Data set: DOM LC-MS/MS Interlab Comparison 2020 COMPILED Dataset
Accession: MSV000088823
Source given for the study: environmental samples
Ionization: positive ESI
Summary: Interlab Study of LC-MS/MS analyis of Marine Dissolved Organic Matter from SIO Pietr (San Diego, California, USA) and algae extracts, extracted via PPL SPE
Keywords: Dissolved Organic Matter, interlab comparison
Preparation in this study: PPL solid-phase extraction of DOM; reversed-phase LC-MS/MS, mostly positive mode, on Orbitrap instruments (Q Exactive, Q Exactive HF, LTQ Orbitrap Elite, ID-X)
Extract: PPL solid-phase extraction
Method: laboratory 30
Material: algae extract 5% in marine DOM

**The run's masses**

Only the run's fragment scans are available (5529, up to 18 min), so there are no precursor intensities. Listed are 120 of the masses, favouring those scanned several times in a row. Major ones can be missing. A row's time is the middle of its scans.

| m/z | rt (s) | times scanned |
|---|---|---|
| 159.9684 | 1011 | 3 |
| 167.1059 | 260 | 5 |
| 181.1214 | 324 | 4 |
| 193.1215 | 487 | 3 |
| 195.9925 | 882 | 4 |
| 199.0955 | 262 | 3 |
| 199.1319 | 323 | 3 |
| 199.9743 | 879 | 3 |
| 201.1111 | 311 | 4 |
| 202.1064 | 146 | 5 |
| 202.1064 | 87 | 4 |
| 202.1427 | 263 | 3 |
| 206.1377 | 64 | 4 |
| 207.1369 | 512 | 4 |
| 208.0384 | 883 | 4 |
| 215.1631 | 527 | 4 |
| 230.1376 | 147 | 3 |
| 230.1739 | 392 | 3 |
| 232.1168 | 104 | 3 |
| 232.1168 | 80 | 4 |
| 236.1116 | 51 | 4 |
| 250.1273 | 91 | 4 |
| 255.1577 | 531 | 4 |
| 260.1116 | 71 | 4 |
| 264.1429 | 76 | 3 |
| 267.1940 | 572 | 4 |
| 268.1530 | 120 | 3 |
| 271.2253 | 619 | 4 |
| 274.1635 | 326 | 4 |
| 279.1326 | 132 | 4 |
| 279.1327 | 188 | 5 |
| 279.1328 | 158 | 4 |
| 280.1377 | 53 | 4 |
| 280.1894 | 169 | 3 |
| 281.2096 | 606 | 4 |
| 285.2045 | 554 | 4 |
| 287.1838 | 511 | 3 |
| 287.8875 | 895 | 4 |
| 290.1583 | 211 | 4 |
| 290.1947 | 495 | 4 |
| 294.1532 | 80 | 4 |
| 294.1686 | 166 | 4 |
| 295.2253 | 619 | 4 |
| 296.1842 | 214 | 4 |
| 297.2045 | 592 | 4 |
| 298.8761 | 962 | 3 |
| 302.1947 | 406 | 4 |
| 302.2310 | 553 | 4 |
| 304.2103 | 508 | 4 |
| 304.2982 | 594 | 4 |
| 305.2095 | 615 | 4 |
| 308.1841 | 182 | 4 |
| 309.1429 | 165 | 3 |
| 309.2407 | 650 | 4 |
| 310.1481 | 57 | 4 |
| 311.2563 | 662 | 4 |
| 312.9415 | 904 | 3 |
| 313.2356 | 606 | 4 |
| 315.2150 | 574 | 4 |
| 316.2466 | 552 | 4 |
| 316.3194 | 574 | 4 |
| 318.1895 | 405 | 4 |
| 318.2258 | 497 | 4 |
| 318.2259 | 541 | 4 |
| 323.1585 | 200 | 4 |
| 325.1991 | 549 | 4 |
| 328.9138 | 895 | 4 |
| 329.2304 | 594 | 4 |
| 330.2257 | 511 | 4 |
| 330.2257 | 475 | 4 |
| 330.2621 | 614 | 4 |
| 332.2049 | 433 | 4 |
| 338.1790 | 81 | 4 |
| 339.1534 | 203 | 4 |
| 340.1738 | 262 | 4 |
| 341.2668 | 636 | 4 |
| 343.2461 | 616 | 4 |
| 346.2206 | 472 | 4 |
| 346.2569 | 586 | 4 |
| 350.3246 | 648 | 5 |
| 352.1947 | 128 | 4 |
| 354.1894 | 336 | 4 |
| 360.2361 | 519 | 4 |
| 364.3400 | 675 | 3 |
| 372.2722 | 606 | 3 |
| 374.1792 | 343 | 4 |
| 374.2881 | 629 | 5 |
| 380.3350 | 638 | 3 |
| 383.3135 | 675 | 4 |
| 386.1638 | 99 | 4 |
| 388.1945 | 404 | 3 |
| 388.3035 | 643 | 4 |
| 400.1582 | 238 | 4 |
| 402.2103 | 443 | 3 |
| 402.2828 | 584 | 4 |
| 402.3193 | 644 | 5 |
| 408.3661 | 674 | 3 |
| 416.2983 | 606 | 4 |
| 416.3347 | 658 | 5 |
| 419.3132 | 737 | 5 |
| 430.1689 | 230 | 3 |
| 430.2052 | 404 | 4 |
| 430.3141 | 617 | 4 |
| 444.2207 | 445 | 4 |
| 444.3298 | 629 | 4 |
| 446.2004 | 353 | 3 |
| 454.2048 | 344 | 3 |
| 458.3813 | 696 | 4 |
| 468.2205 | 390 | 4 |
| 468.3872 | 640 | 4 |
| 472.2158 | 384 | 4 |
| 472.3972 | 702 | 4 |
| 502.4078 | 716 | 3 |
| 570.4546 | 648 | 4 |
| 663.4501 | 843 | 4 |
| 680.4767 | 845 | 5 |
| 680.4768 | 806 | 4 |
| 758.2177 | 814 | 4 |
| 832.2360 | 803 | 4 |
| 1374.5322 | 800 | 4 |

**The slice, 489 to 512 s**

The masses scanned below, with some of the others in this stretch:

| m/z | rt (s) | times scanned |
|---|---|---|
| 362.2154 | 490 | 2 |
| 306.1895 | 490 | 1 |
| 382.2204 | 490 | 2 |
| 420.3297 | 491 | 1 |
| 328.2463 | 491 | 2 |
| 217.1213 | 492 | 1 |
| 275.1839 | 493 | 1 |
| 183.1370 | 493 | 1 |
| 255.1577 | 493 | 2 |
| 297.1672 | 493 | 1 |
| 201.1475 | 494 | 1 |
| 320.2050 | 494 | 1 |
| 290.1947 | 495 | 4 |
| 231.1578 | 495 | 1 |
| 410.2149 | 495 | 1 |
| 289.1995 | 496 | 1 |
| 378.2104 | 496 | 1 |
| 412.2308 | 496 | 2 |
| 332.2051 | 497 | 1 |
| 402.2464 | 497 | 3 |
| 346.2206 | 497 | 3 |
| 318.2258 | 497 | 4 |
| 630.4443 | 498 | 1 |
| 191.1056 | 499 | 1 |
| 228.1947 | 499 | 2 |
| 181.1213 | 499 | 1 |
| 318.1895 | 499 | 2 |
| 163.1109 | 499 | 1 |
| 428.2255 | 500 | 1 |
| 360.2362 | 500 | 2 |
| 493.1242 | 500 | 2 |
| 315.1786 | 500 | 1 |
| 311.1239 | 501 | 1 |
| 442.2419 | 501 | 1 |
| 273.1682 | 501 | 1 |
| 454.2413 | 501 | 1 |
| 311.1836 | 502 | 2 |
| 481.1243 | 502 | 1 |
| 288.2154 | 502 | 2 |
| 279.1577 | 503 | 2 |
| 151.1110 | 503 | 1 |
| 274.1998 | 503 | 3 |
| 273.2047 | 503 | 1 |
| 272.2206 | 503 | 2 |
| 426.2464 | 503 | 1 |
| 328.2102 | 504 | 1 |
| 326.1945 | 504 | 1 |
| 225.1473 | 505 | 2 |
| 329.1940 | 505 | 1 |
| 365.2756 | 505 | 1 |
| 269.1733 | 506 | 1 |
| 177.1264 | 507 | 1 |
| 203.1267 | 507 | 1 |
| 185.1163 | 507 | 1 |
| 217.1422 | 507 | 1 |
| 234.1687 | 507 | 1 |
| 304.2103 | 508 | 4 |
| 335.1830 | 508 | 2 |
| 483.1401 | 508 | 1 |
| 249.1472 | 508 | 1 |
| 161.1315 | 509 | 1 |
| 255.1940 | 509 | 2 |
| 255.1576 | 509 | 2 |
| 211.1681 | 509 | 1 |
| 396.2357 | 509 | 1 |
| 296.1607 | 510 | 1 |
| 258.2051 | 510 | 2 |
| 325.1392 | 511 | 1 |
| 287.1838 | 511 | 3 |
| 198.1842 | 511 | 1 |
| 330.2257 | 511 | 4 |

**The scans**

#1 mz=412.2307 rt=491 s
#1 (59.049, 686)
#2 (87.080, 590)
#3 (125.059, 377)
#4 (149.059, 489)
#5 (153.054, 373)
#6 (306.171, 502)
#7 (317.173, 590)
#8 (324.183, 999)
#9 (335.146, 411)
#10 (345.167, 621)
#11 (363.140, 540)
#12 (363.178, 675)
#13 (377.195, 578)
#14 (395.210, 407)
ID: Likely formula C21H30O7 ([M+NH4]+, ion C21H34NO7+). Estimated probability 0.95.

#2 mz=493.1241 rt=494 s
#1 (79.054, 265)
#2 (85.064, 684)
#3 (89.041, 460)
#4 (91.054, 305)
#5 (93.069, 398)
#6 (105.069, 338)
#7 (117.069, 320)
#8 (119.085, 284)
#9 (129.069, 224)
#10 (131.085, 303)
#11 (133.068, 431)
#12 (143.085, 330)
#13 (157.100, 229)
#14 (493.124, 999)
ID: Low-mass fragments fit 143.085 C11H11+, 117.069 C9H9+, 105.069 C8H9+, 93.069 C7H9+, 85.064 C5H9O+.

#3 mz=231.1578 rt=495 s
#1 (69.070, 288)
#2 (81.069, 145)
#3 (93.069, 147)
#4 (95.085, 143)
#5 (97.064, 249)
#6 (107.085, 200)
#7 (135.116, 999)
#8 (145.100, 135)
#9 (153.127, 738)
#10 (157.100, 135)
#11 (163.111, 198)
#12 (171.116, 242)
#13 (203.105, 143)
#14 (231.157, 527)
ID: Tentatively 11-methoxy-11-oxoundecanoic acid, COC(=O)CCCCCCCCCC(=O)O or a related isomer (C12H22O4, [M+H]+). Estimated probability 0.51.
Candidates for C12H22O4 [M+H]+, with the chance of each:
  0.11 11-methoxy-11-oxoundecanoic acid, COC(=O)CCCCCCCCCC(=O)O
  0.11 Dodecanedioic acid, O=C(O)CCCCCCCCCCC(=O)O
  0.78 not listed

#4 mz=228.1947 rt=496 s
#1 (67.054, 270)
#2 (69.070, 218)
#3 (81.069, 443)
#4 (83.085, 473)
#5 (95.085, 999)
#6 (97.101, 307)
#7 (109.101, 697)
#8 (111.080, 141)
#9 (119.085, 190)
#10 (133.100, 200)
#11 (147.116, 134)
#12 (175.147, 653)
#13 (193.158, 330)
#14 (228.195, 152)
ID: The ion is C13H26NO2+. Estimated probability 1.00. Likely class: Fatty Acyls.

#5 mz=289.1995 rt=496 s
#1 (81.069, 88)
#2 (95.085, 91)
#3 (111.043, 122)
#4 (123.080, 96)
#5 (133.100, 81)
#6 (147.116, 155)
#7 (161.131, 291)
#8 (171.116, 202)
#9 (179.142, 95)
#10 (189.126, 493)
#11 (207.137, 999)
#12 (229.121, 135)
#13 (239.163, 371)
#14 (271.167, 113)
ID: Likely formula C15H28O5 ([M+H]+, ion C15H29O5+). Estimated probability 0.95.

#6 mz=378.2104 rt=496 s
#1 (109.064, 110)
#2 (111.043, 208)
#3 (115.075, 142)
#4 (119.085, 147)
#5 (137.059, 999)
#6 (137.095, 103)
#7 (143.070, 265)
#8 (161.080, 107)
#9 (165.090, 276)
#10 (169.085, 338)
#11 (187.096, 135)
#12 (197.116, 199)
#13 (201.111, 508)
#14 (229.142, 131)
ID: Likely formula C17H28O8 ([M+NH4]+, ion C17H32NO8+). Estimated probability 0.98.

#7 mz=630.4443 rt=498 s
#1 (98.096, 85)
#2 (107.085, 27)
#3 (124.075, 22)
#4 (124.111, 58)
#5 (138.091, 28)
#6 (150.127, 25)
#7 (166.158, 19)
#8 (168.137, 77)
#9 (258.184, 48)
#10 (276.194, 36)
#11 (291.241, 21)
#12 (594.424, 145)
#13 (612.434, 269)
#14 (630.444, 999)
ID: Neutral losses: H2O to 612.434, 2 H2O to 594.424. Likely formula C36H59N3O6 ([M+H]+, ion C36H60N3O6+). Estimated probability 0.87.

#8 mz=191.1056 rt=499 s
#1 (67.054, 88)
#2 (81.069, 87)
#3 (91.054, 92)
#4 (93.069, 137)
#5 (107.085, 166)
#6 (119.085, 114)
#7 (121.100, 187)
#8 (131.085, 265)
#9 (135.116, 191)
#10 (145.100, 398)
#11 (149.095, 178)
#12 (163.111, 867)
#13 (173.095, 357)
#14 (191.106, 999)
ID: The ion is C12H15O2+. Estimated probability 1.00.

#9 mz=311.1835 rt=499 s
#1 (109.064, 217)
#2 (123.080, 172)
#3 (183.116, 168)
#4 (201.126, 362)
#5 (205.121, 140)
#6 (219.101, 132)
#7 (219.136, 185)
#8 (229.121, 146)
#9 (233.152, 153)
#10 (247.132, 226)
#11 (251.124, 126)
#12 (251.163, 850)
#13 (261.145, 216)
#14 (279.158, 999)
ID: Neutral losses: CH4O to 279.158, C2H4O2 to 251.163. Likely formula C17H26O5 ([M+H]+, ion C17H27O5+). Estimated probability 0.87.

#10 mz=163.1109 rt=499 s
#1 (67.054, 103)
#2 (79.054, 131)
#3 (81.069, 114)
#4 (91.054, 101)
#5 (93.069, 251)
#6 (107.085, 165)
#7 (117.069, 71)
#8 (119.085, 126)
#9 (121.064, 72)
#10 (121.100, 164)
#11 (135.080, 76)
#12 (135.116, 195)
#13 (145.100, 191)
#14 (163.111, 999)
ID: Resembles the [M+H-H2O]+ spectrum of 3-(2-methylpropyl)-3a,4,5,6-tetrahydro-2-benzofuran-1(3h)-one (CC(C)CC1OC(=O)C2=CCCCC21, m/z 177.1274); the precursor differs by -CH2. Ion formula C11H15O+. Treat the relationship as a lead only.

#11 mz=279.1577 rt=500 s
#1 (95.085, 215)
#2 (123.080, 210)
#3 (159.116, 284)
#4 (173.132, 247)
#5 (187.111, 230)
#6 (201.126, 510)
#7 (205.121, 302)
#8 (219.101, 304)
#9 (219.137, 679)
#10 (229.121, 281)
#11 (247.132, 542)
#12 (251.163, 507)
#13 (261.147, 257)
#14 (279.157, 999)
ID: The ion is C16H23O4+. Estimated probability 1.00.

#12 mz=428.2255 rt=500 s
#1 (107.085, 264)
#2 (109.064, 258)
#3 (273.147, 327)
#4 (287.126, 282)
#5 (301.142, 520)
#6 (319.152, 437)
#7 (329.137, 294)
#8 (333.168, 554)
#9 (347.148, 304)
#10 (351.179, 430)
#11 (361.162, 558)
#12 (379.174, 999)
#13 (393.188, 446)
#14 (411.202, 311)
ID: Likely formula C21H30O8 ([M+NH4]+, ion C21H34NO8+). Estimated probability 0.95.

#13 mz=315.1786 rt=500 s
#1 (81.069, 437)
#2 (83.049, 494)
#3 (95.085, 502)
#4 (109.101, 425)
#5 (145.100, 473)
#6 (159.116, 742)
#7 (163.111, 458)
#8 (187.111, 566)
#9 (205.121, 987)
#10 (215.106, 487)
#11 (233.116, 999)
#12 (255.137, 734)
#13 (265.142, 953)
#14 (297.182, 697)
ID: Likely formula C16H26O6 ([M+H]+, ion C16H27O6+). Estimated probability 0.84.

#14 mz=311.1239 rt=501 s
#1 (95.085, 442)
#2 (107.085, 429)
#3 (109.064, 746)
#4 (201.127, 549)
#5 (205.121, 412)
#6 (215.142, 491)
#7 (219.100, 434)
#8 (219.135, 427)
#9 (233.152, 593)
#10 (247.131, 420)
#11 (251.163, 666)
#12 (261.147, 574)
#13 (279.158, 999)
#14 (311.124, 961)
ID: Likely formula C14H24O5 ([M+K]+, ion C14H24KO5+). Another ion of the same compound would help confirm this. Estimated probability 0.91.

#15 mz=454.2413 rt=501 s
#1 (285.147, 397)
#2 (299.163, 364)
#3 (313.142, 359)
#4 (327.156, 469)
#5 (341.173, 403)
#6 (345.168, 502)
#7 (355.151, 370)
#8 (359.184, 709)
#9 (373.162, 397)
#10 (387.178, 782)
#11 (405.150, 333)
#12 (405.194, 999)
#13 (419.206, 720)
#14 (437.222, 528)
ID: Likely formula C23H32O8 ([M+NH4]+, ion C23H36NO8+). Estimated probability 0.92.

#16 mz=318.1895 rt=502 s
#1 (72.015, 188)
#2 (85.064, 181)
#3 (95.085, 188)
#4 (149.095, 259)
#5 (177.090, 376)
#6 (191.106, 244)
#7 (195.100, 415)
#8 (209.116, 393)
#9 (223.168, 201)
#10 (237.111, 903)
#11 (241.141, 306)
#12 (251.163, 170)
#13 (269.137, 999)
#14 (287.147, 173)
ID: Neutral losses: CH5N to 287.147. Likely formula C15H24O6 ([M+NH4]+, ion C15H28NO6+). Estimated probability 0.90.

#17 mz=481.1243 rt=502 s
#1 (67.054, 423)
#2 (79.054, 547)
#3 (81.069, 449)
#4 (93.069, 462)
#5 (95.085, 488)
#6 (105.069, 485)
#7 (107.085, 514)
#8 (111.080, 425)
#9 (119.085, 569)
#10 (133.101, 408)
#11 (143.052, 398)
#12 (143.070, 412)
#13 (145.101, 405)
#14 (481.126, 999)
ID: Ion C24H26KO8+; neutral C24H26O8, RDBE 12; structure open.

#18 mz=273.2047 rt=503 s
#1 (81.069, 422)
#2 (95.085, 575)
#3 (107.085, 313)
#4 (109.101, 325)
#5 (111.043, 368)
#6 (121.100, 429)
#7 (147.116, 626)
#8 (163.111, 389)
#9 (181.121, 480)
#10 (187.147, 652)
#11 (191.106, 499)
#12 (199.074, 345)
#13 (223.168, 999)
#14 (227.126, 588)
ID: Likely formula C15H28O4 ([M+H]+, ion C15H29O4+). Estimated probability 0.99.

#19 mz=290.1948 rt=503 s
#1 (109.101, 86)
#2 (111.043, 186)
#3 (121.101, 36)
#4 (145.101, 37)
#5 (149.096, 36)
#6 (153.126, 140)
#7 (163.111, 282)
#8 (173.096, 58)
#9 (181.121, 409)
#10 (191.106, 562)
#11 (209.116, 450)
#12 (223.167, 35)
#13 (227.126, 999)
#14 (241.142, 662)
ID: Likely formula C14H24O5 ([M+NH4]+, ion C14H28NO5+). Estimated probability 1.00.

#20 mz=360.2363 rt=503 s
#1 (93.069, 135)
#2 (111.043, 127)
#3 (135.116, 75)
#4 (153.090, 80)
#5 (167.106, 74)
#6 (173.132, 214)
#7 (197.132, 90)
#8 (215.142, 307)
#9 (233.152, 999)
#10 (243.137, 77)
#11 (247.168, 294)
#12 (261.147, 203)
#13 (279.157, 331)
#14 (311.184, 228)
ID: Likely formula C18H30O6 ([M+NH4]+, ion C18H34NO6+). Estimated probability 0.99.

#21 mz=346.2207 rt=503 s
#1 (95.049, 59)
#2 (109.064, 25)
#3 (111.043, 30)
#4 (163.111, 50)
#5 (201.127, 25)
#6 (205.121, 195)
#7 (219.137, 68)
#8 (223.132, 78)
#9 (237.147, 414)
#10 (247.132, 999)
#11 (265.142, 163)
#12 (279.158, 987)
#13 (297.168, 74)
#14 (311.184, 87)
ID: Likely formula C17H28O6 ([M+NH4]+, ion C17H32NO6+). Estimated probability 0.99.

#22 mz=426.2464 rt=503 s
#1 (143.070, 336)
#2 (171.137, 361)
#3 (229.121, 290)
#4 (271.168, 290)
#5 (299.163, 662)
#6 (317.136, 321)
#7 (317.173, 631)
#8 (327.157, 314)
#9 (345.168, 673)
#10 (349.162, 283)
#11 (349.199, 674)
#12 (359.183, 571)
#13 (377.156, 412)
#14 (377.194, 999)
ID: Likely formula C22H32O7 ([M+NH4]+, ion C22H36NO7+). Estimated probability 0.96.

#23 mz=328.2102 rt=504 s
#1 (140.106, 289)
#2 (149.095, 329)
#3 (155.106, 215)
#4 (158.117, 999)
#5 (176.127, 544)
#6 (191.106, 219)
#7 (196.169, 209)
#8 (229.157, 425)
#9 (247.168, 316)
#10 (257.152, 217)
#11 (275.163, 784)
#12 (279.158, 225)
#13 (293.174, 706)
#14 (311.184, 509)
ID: Comes out with scan 9, and together they fit one molecule, C17H26O5, as [M+H]+ there and [M+NH4]+ here. That would make the ion C17H30NO5+.

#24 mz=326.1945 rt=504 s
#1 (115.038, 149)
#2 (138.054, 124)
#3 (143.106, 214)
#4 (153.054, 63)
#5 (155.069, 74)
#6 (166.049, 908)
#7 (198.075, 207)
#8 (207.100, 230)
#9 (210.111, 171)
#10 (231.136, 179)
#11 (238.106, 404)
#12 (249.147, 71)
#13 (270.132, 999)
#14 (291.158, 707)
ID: The ion is C17H28NO5+. Estimated probability 0.99.

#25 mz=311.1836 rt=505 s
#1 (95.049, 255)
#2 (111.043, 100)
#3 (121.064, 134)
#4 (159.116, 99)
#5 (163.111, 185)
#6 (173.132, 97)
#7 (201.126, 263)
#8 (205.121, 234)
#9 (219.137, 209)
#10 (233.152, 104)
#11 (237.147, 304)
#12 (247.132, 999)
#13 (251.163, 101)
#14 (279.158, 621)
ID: Appears at about the same time as scan 21, and the two masses fit one molecule, C17H28O6, as [M+NH4]+ there and [M+H-H2O]+ here. The ion is then C17H27O5+.

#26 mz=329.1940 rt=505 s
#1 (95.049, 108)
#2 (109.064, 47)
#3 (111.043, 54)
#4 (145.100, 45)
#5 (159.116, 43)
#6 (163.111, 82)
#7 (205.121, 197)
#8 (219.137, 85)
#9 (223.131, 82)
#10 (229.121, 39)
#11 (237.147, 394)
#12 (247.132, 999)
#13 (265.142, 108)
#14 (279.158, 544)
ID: Likely formula C17H28O6 ([M+H]+, ion C17H29O6+). Estimated probability 0.93.

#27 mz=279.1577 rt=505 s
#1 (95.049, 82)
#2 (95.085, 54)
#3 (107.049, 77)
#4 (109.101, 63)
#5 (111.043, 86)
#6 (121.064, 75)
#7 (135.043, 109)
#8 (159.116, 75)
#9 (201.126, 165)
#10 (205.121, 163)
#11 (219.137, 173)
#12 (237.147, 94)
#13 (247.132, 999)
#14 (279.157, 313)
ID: The ion is C16H23O4+. Estimated probability 1.00.

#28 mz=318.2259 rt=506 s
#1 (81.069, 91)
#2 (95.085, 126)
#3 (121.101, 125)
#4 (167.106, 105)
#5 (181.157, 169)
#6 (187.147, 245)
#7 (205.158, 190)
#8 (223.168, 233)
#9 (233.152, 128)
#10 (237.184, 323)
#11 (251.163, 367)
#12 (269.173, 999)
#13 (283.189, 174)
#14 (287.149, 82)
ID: Likely formula C16H28O5 ([M+NH4]+, ion C16H32NO5+). Estimated probability 0.99.

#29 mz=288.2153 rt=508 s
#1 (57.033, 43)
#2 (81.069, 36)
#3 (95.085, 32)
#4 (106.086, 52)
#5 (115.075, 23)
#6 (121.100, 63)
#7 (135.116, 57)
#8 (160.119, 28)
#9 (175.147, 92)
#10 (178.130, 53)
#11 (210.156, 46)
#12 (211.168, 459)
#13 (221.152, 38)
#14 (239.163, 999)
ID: The ion is C15H30NO4+. Estimated probability 1.00.

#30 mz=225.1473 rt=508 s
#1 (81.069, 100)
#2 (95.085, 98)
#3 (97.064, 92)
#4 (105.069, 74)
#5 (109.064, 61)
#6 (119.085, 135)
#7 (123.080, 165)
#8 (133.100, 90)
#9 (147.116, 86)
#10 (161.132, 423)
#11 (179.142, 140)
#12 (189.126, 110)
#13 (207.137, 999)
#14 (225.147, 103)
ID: The ion is C13H21O3+. Estimated probability 1.00.

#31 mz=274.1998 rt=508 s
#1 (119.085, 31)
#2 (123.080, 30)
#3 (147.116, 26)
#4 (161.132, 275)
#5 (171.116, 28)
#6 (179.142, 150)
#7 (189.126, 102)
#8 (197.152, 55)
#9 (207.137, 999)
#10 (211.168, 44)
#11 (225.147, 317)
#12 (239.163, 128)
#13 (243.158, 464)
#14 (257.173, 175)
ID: The ion is C14H28NO4+. Estimated probability 1.00.

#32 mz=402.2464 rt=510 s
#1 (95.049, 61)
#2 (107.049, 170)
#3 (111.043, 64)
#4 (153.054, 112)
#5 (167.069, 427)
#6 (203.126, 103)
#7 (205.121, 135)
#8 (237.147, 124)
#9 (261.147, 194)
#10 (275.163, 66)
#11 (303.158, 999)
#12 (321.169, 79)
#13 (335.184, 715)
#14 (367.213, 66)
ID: Likely formula C20H32O7 ([M+NH4]+, ion C20H36NO7+). Estimated probability 0.97.

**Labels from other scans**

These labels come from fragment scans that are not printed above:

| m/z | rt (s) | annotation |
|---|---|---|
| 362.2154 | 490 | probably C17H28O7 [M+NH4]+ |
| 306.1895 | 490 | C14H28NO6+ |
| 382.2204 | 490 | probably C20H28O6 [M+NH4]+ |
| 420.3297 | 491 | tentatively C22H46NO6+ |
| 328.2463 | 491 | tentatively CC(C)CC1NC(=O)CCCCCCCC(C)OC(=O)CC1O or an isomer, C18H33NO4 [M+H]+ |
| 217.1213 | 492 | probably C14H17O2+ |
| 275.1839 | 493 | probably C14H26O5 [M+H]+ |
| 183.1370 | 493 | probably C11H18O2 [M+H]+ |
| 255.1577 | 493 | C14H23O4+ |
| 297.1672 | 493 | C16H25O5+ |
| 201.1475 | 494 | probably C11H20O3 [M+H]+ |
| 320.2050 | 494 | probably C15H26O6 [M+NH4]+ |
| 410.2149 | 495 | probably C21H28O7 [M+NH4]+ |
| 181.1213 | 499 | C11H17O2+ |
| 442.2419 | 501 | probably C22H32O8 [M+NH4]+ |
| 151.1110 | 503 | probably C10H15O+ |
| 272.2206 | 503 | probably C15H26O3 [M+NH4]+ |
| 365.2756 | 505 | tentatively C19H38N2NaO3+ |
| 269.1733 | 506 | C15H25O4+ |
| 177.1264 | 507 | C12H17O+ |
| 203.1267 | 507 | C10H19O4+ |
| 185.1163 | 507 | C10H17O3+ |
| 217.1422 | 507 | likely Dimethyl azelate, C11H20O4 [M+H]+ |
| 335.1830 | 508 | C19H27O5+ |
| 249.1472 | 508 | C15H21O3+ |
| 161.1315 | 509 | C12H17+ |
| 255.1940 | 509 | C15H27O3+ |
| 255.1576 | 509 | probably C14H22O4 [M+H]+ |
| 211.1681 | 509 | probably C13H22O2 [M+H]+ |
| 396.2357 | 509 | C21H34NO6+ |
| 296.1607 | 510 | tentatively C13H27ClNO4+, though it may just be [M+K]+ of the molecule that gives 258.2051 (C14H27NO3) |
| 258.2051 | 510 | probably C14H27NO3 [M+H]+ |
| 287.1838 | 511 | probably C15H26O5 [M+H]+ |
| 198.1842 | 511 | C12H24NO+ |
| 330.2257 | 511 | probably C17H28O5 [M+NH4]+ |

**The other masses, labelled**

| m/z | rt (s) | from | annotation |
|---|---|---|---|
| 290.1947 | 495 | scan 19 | probably C14H24O5 [M+NH4]+ |
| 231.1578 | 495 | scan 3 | tentatively 11-methoxy-11-oxoundecanoic acid or an isomer, C12H22O4 [M+H]+ |
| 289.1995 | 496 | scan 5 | probably C15H28O5 [M+H]+ |
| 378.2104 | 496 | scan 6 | probably C17H28O8 [M+NH4]+ |
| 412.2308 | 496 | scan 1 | probably C21H30O7 [M+NH4]+ |
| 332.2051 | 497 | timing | probably [M+NH4]+ of the molecule that gives 315.1786 (C16H26O6) |
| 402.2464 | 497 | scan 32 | probably C20H32O7 [M+NH4]+ |
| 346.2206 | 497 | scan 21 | probably C17H28O6 [M+NH4]+ |
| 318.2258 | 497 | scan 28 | probably C16H28O5 [M+NH4]+ |
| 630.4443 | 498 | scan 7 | probably C36H59N3O6 [M+H]+ |
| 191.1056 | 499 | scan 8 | C12H15O2+ |
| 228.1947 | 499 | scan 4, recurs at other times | C13H26NO2+ (perhaps background, or a peak's tail) |
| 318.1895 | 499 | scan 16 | probably C15H24O6 [M+NH4]+ |
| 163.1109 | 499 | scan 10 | C11H15O+ |
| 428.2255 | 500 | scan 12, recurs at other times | probably C21H30O8 [M+NH4]+ (perhaps background, or a peak's tail) |
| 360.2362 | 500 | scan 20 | probably C18H30O6 [M+NH4]+ |
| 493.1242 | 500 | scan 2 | unknown |
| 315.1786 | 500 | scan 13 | probably C16H26O6 [M+H]+ |
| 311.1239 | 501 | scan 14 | probably C14H24O5 [M+K]+ |
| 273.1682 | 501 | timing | probably [M+H]+ of the molecule that gives 311.1239 (C14H24O5) |
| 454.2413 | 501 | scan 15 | probably C23H32O8 [M+NH4]+ |
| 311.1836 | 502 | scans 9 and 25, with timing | probably [M+H-H2O]+ of the molecule that gives 329.1940 (C17H28O6) |
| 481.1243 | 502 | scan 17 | C24H26KO8+ |
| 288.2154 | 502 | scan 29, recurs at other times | C15H30NO4+ (perhaps background, or a peak's tail) |
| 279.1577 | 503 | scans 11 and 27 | C16H23O4+ |
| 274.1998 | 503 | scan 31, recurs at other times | C14H28NO4+ (perhaps background, or a peak's tail) |
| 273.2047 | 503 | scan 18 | probably C15H28O4 [M+H]+ |
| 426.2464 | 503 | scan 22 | probably C22H32O7 [M+NH4]+ |
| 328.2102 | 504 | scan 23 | C17H30NO5+ |
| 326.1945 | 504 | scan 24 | C17H28NO5+ |
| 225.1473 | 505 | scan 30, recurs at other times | C13H21O3+ (perhaps background, or a peak's tail) |
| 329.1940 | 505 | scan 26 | probably C17H28O6 [M+H]+ |
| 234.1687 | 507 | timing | probably [M+NH4]+ of the molecule that gives 217.1422 (likely Dimethyl azelate) |
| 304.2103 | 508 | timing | probably [M+NH4]+ of the molecule that gives 287.1838 (C15H26O5) |
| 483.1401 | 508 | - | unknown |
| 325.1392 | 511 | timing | probably [M+K]+ of the molecule that gives 287.1838 (C15H26O5) |

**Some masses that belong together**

- At 500 s, 2 masses probably come from one molecule, C16H26O6: 315.1786 [M+H]+ and 332.2051 [M+NH4]+.
- At 501 s, 2 masses probably come from one molecule, C14H24O5: 311.1239 [M+K]+ and 273.1682 [M+H]+.
- At 505 s, 2 masses probably come from one molecule, C17H28O6: 329.1940 [M+H]+ and 311.1836 [M+H-H2O]+.
- At 507 s, 2 masses probably come from one molecule, likely Dimethyl azelate (C11H20O4): 217.1422 [M+H]+ and 234.1687 [M+NH4]+.
- At 511 s, 3 masses probably come from one molecule, C15H26O5: 287.1838 [M+H]+, 304.2103 [M+NH4]+ and 325.1392 [M+K]+.